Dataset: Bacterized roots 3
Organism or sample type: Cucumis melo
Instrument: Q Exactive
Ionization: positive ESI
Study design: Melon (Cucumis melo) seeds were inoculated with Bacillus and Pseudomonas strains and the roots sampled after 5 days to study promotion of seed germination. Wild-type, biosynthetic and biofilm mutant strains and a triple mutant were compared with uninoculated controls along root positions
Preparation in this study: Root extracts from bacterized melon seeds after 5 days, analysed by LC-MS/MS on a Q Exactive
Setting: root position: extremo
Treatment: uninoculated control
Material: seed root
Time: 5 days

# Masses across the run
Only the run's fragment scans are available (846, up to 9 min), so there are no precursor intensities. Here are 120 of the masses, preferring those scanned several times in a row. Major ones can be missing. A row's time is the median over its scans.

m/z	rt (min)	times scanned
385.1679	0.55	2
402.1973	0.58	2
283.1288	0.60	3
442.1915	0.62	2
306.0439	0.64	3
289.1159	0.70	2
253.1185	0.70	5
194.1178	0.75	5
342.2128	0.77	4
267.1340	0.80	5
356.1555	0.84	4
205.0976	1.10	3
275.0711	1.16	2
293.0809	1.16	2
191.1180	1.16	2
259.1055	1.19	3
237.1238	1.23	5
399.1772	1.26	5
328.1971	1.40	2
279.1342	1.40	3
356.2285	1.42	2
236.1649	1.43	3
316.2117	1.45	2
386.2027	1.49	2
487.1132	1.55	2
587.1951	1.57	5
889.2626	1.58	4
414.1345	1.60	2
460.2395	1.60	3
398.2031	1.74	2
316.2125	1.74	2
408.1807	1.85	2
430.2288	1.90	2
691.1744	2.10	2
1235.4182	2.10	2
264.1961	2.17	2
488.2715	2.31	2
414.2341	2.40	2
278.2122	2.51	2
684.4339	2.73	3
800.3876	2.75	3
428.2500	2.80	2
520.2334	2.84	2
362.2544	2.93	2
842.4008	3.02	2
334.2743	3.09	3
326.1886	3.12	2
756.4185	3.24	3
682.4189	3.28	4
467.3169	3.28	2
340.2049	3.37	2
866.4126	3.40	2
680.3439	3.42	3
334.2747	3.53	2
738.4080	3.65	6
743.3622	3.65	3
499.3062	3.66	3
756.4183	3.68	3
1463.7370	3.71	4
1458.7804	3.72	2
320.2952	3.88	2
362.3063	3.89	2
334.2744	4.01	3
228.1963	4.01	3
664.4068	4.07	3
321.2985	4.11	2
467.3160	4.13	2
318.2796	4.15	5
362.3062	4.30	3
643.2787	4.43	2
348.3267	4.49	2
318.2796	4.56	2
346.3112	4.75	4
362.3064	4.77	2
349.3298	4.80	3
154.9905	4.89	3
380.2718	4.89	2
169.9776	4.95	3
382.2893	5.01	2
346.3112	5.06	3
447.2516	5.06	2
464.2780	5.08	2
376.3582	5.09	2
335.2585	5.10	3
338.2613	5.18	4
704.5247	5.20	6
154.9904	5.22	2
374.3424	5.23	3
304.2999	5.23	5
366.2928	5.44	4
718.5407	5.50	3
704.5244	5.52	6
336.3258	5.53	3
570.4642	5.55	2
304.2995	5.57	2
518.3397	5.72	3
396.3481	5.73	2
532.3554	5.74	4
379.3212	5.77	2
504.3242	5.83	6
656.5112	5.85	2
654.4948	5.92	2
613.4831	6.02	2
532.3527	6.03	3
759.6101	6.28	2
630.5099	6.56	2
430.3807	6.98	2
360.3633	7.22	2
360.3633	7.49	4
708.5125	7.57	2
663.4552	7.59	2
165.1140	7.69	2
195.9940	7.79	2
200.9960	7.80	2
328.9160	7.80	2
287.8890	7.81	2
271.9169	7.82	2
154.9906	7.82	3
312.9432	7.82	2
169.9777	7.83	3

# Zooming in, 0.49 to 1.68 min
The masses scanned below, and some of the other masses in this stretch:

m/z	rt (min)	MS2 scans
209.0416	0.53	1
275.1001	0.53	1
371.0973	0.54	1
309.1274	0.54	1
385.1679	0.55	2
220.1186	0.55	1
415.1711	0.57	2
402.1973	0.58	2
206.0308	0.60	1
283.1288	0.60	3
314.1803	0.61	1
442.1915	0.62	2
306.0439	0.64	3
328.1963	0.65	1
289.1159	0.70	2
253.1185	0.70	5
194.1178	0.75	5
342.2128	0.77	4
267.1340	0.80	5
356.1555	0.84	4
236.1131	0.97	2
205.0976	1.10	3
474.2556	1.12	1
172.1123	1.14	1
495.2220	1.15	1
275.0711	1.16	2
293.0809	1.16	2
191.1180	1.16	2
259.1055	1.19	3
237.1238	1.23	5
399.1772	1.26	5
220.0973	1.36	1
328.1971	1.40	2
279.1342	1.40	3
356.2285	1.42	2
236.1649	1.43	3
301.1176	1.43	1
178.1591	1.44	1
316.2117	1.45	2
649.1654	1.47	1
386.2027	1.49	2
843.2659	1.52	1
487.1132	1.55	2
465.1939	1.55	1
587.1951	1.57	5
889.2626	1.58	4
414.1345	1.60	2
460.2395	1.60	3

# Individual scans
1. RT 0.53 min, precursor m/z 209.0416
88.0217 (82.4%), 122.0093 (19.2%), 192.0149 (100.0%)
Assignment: Likely 2-amino-3-(dimethylcarbamothioylsulfanyl)propanoic acid, CN(C)C(=S)SCC(N)C(=O)O (C6H12N2O2S2, [M+H]+). Likely class: Carboxylic acids and derivatives.
Possible structures for C6H12N2O2S2 [M+H]+ (probability):
  2-amino-3-(dimethylcarbamothioylsulfanyl)propanoic acid, CN(C)C(=S)SCC(N)C(=O)O: 0.75
  something else: 0.25
Peak formulas, by exact mass:
  192.0149 C6H10NO2S2+ (NH3 lost)
  122.0093 C3H8NS2+ (C3H5NO2 lost)
  88.0217 C3H6NS+

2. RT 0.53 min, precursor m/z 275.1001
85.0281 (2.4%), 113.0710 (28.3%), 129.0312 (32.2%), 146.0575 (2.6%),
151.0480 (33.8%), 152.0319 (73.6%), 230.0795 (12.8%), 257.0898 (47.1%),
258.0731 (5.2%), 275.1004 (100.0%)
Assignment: Ion formula probably C12H16N2NaO4+.
Possible structures for C12H16N2O4 [M+Na]+ (probability):
  NC(CCC(=O)NCc1ccccc1O)C(=O)O: 0.21
  NC(CCC(=O)NCc1ccc(O)cc1)C(=O)O: 0.10
  something else: 0.69
Peak formulas, by exact mass:
  275.1004 C12H16N2NaO4+ precursor
  258.0731 C12H13NNaO4+ (NH3 lost)
  257.0898 C12H14N2NaO3+ (H2O lost)
  230.0795 C11H13NNaO3+ (CH3NO lost)
  152.0319 C5H7NNaO3+
  151.0480 C5H8N2NaO2+
  129.0312 C7H6NaO+
  113.0710 C5H9N2O+

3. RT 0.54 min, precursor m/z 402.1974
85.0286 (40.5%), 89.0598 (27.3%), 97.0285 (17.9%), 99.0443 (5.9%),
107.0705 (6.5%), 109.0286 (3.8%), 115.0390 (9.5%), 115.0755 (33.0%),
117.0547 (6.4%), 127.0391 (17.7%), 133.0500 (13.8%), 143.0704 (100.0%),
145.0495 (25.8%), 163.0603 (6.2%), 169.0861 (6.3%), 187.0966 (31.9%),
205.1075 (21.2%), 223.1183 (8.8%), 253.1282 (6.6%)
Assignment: Likely formula C15H28O11 ([M+NH4]+, ion C15H32NO11+).
Peak formulas, by exact mass:
  253.1282 C10H21O7+
  223.1183 C9H19O6+
  205.1075 C9H17O5+
  187.0966 C9H15O4+
  169.0861 C9H13O3+
  163.0603 C6H11O5+
  145.0495 C6H9O4+
  143.0704 C7H11O3+
  133.0500 C5H9O4+
  127.0391 C6H7O3+
  117.0547 C5H9O3+
  115.0755 C6H11O2+
  115.0390 C5H7O3+
  107.0705 C4H11O3+
  99.0443 C5H7O2+
  97.0285 C5H5O2+
  89.0598 C4H9O2+
  85.0286 C4H5O2+

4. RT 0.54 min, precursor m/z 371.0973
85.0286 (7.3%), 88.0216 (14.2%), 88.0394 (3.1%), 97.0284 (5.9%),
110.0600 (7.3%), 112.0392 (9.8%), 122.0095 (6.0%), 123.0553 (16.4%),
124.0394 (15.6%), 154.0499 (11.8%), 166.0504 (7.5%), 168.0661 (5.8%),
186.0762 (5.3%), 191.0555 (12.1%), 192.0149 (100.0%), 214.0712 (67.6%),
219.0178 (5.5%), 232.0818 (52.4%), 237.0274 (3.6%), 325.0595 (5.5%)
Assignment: Candidate ion formulas, none certain: C13H21N2NaO7P+, score 0.08. Small ions: 168.0661 C8H10NO3+, 154.0499 C7H8NO3+, 124.0394 C6H6NO2+, 123.0553 C6H7N2O+, 112.0392 C5H6NO2+, 110.0600 C6H8NO+, 97.0284 C5H5O2+, 85.0286 C4H5O2+.

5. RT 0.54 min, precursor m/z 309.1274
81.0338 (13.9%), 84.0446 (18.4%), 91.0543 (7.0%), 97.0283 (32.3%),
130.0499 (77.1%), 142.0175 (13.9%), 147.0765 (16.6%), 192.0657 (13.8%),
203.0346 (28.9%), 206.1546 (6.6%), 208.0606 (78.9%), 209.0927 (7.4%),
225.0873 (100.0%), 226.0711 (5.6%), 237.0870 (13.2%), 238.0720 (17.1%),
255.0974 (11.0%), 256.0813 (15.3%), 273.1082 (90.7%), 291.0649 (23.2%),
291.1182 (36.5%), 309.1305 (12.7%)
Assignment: Small ions: 147.0765 C5H11N2O3+, 130.0499 C5H8NO3+, 97.0283 C5H5O2+, 91.0543 C7H7+, 84.0446 C4H6NO+, 81.0338 C5H5O+. Often a marker: 84.0446 (glutamate or glutamine fragment); isomers are possible.

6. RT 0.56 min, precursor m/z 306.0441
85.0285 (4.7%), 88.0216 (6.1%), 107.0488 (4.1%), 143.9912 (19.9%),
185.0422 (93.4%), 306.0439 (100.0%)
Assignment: Likely CN(C)C(=S)SC1OC(CO)C(O)C(O)C1O (C9H17NO5S2, [M+Na]+).
Possible structures for C9H17NO5S2 [M+Na]+ (probability):
  CN(C)C(=S)SC1OC(CO)C(O)C(O)C1O: 0.74
  something else: 0.26
Peak formulas, by exact mass:
  306.0439 C9H17NNaO5S2+ precursor
  143.9912 C3H7NNaS2+
  107.0488 C7H7O+
  88.0216 C3H6NS+
  85.0285 C4H5O2+

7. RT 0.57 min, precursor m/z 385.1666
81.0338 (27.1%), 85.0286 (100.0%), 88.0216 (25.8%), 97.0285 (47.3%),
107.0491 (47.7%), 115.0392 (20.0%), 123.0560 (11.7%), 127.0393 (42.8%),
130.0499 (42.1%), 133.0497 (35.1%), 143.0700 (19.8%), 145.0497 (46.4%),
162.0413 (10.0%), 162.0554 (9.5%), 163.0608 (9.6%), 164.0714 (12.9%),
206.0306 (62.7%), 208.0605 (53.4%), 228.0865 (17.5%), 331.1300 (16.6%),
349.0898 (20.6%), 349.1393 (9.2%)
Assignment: Small ions: 162.0413 C6H4N5O+, 145.0497 C6H9O4+, 143.0700 C7H11O3+, 133.0497 C5H9O4+, 130.0499 C5H8NO3+, 127.0393 C6H7O3+, 115.0392 C5H7O3+, 107.0491 C7H7O+, 97.0285 C5H5O2+, 85.0286 C4H5O2+, 81.0338 C5H5O+.

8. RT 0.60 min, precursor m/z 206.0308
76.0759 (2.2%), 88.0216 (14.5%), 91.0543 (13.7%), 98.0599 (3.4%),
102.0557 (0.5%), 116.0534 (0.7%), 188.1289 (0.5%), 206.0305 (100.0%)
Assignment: The ion is C7H12NO2S2+. Another ion of the same compound would help confirm this.
Peak formulas, by exact mass:
  206.0305 C7H12NO2S2+ precursor
  116.0534 C5H10NS+ (C2H2O2S lost)
  98.0599 C5H8NO+
  91.0543 C7H7+
  88.0216 C3H6NS+
  76.0759 C3H10NO+

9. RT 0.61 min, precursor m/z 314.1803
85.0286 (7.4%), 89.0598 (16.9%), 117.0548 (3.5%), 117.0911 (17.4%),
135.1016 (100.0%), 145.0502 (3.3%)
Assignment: Ion formula probably C12H28NO8+.
Peak formulas, by exact mass:
  135.1016 C6H15O3+
  117.0911 C6H13O2+
  89.0598 C4H9O2+
  85.0286 C4H5O2+

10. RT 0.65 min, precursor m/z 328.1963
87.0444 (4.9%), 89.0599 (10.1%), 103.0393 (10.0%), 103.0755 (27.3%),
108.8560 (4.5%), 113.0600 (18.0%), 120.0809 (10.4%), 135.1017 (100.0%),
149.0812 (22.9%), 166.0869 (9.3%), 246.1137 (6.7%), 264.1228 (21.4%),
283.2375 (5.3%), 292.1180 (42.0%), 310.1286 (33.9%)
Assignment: Small ions: 166.0869 C9H12NO2+, 149.0812 C6H13O4+, 135.1017 C6H15O3+, 120.0809 C8H10N+, 113.0600 C6H9O2+, 103.0755 C5H11O2+, 103.0393 C4H7O3+, 89.0599 C4H9O2+.

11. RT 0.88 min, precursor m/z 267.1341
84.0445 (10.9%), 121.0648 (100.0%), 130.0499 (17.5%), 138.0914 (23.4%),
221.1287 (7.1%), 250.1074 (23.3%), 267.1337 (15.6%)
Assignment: Likely gamma-glutamyltyramine, NC(CCC(=O)NCCc1ccc(O)cc1)C(=O)O (C13H18N2O4, [M+H]+).
Possible structures for C13H18N2O4 [M+H]+ (probability):
  gamma-glutamyltyramine, NC(CCC(=O)NCCc1ccc(O)cc1)C(=O)O: 0.72
  NC(=O)CCC(NCCc1ccc(O)cc1)C(=O)O: 0.03
  something else: 0.25
Peak formulas, by exact mass:
  267.1337 C13H19N2O4+ precursor
  250.1074 C13H16NO4+ (NH3 lost)
  221.1287 C12H17N2O2+ (CH2O2 lost)
  138.0914 C8H12NO+
  130.0499 C5H8NO3+
  121.0648 C8H9O+
  84.0445 C4H6NO+

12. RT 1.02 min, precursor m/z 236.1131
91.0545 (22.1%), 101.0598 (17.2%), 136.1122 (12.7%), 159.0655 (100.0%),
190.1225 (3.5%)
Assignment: [M+NH4]+ of C9H14O6; probably triacetin, CC(=O)OCC(COC(C)=O)OC(C)=O or a near isomer.
Possible structures for C9H14O6 [M+NH4]+ (probability):
  triacetin, CC(=O)OCC(COC(C)=O)OC(C)=O: 0.43
  1,1-diacetyloxypropan-2-yl acetate, CC(=O)OC(C)C(OC(C)=O)OC(C)=O: 0.04
  something else: 0.53
Peak formulas, by exact mass:
  159.0655 C7H11O4+ (C2H7NO2 lost)
  101.0598 C5H9O2+
  91.0545 C7H7+

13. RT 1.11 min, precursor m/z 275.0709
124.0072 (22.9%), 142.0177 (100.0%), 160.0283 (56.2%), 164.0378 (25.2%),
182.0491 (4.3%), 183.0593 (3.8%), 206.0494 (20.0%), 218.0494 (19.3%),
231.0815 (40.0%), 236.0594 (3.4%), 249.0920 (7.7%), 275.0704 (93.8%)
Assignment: Reads as calcium adduct ion (CaC12H15N2O3+).

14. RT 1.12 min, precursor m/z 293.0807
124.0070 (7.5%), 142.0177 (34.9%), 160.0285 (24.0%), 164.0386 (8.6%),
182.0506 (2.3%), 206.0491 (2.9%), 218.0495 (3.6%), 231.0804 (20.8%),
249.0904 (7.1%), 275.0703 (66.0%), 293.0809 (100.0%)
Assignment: Reads as calcium adduct ion (CaC12H17N2O4+).

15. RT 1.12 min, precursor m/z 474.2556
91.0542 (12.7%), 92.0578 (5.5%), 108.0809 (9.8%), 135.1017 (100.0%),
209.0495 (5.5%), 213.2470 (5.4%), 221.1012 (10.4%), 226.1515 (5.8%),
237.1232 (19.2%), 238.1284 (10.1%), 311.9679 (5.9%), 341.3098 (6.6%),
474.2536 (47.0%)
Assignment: Small ions: 135.1017 C6H15O3+, 108.0809 C7H10N+, 91.0542 C7H7+.

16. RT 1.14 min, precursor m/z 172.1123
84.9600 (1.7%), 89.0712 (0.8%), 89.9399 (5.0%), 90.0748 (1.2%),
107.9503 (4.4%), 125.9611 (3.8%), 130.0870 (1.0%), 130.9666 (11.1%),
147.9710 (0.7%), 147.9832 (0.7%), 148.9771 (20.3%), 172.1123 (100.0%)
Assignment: Reads as inorganic or metal-containing ion.

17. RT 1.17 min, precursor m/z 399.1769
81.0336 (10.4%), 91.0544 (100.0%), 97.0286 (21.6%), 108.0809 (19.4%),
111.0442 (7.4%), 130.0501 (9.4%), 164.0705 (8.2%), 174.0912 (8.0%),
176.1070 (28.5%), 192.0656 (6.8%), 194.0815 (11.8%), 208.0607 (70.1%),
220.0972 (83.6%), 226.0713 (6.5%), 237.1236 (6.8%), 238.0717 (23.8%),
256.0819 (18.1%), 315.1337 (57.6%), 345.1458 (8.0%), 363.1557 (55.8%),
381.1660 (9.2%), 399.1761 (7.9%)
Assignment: Reads as metal adduct ion.

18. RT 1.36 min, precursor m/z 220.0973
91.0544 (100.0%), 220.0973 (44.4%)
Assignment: The ion is C12H14NO3+. A better scan would help confirm this.
Peak formulas, by exact mass:
  220.0973 C12H14NO3+ precursor
  91.0544 C7H7+

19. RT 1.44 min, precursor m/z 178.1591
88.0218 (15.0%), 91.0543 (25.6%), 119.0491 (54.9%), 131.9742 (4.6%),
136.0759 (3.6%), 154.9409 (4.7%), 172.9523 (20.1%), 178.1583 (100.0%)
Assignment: Small ions: 91.0543 C7H7+. Often a marker: 91.0543 (benzyl or tropylium); isomers are possible.

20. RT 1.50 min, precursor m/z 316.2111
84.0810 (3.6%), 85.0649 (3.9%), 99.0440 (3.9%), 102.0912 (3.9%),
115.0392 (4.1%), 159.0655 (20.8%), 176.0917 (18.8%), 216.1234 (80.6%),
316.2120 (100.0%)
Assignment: Tentatively COC(=O)CCC(=O)OCCN1C(C)(C)CC(O)CC1(C)C (C16H29NO5, [M+H]+).
Possible structures for C16H29NO5 [M+H]+ (probability):
  COC(=O)CCC(=O)OCCN1C(C)(C)CC(O)CC1(C)C: 0.66
  C=C(CC(=O)OC)OOCCN1C(C)(C)CC(O)CC1(C)C: 0.06
  COC(=O)CCC(=O)OCCN1C(C)(C)CCC(O)C1(C)C: 0.03
  something else: 0.25
Peak formulas, by exact mass:
  316.2120 C16H30NO5+ precursor
  216.1234 C10H18NO4+
  176.0917 C7H14NO4+
  159.0655 C7H11O4+
  115.0392 C5H7O3+
  102.0912 C5H12NO+
  99.0440 C5H7O2+
  85.0649 C5H9O+
  84.0810 C5H10N+

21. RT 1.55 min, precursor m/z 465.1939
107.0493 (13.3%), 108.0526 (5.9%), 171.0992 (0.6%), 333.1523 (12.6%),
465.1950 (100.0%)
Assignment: Likely formula C18H34O12 ([M+Na]+, ion C18H34NaO12+). Another ion of the same compound would help confirm this.
Peak formulas, by exact mass:
  465.1950 C18H34NaO12+ precursor
  333.1523 C13H26NaO8+
  171.0992 C7H16NaO3+
  107.0493 C7H7O+

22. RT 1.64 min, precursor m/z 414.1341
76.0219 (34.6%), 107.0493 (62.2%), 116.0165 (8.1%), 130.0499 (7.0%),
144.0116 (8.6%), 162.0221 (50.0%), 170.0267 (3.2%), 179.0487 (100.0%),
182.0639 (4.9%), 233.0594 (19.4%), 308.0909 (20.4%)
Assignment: [M+H]+ of C17H23N3O7S; a weak lead is S-(4-Hydroxybenzyl)glutathione, NC(CCC(=O)NC(CSCc1ccc(O)cc1)C(=O)NCC(=O)O)C(=O)O or something close to it. Likely class: Carboxylic acids and derivatives.
Possible structures for C17H23N3O7S [M+H]+ (probability):
  S-(4-Hydroxybenzyl)glutathione, NC(CCC(=O)NC(CSCc1ccc(O)cc1)C(=O)NCC(=O)O)C(=O)O: 0.17
  NC(CCC(=O)NC(CSCc1ccccc1O)C(=O)NCC(=O)O)C(=O)O: 0.03
  something else: 0.80
Peak formulas, by exact mass:
  308.0909 C10H18N3O6S+
  182.0639 C9H12NOS+
  162.0221 C5H8NO3S+
  144.0116 C5H6NO2S+
  130.0499 C5H8NO3+
  116.0165 C4H6NOS+
  107.0493 C7H7O+
  76.0219 C2H6NS+

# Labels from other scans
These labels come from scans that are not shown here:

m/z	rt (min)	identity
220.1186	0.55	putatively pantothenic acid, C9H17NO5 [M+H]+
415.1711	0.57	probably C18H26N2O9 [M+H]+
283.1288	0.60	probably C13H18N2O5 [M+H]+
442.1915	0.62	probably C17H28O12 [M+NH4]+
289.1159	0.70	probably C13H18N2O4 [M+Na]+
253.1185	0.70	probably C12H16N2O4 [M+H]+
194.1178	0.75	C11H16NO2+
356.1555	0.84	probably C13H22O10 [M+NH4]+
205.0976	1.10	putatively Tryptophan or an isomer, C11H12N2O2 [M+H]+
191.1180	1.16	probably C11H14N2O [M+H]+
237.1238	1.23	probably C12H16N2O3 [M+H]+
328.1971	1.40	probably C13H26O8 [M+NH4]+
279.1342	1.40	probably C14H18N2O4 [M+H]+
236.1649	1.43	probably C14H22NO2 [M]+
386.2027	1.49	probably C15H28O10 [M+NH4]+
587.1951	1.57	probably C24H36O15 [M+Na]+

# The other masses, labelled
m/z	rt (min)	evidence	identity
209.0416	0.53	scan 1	likely 2-amino-3-(dimethylcarbamothioylsulfanyl)propanoic acid, C6H12N2O2S2 [M+H]+
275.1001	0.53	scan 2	tentatively C12H16N2NaO4+
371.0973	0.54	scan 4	unknown
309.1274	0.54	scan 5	unknown
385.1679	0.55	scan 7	unknown
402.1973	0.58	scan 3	probably C15H28O11 [M+NH4]+
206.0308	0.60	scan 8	probably C7H12NO2S2+
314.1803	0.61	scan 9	tentatively C12H28NO8+
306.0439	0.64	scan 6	likely CN(C)C(=S)SC1OC(CO)C(O)C(O)C1O, C9H17NO5S2 [M+Na]+
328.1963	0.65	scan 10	unknown
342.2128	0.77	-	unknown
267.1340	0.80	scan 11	likely gamma-glutamyltyramine, C13H18N2O4 [M+H]+
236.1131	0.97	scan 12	likely triacetin or an isomer, C9H14O6 [M+NH4]+
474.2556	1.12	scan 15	unknown
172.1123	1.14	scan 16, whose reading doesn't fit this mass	unknown
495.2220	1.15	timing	probably [2M+Na]+ of the molecule that gives 237.1238 (C12H16N2O3)
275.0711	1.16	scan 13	probably a calcium adduct ion
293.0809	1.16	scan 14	probably a calcium adduct ion
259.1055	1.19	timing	probably [M+Na]+ of the molecule that gives 237.1238 (C12H16N2O3)
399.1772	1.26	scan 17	probably a metal adduct ion
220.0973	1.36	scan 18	probably C12H14NO3+
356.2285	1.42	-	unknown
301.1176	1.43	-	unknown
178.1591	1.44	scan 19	unknown
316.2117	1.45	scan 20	tentatively COC(=O)CCC(=O)OCCN1C(C)(C)CC(O)CC1(C)C, C16H29NO5 [M+H]+, usually a lab contaminant
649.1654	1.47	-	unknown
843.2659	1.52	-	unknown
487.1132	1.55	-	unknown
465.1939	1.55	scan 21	probably C18H34O12 [M+Na]+
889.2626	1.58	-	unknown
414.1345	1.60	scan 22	tentatively S-(4-Hydroxybenzyl)glutathione or an isomer, C17H23N3O7S [M+H]+
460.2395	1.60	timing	probably [M+NH4]+ of the molecule that gives 465.1939 (C18H34O12)

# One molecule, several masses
- At 1.23 min, 3 masses probably come from one molecule, C12H16N2O3: 237.1238 [M+H]+, 259.1055 [M+Na]+ and 495.2220 [2M+Na]+.
- At 1.55 min, 2 masses probably come from one molecule, C18H34O12: 465.1939 [M+Na]+ and 460.2395 [M+NH4]+.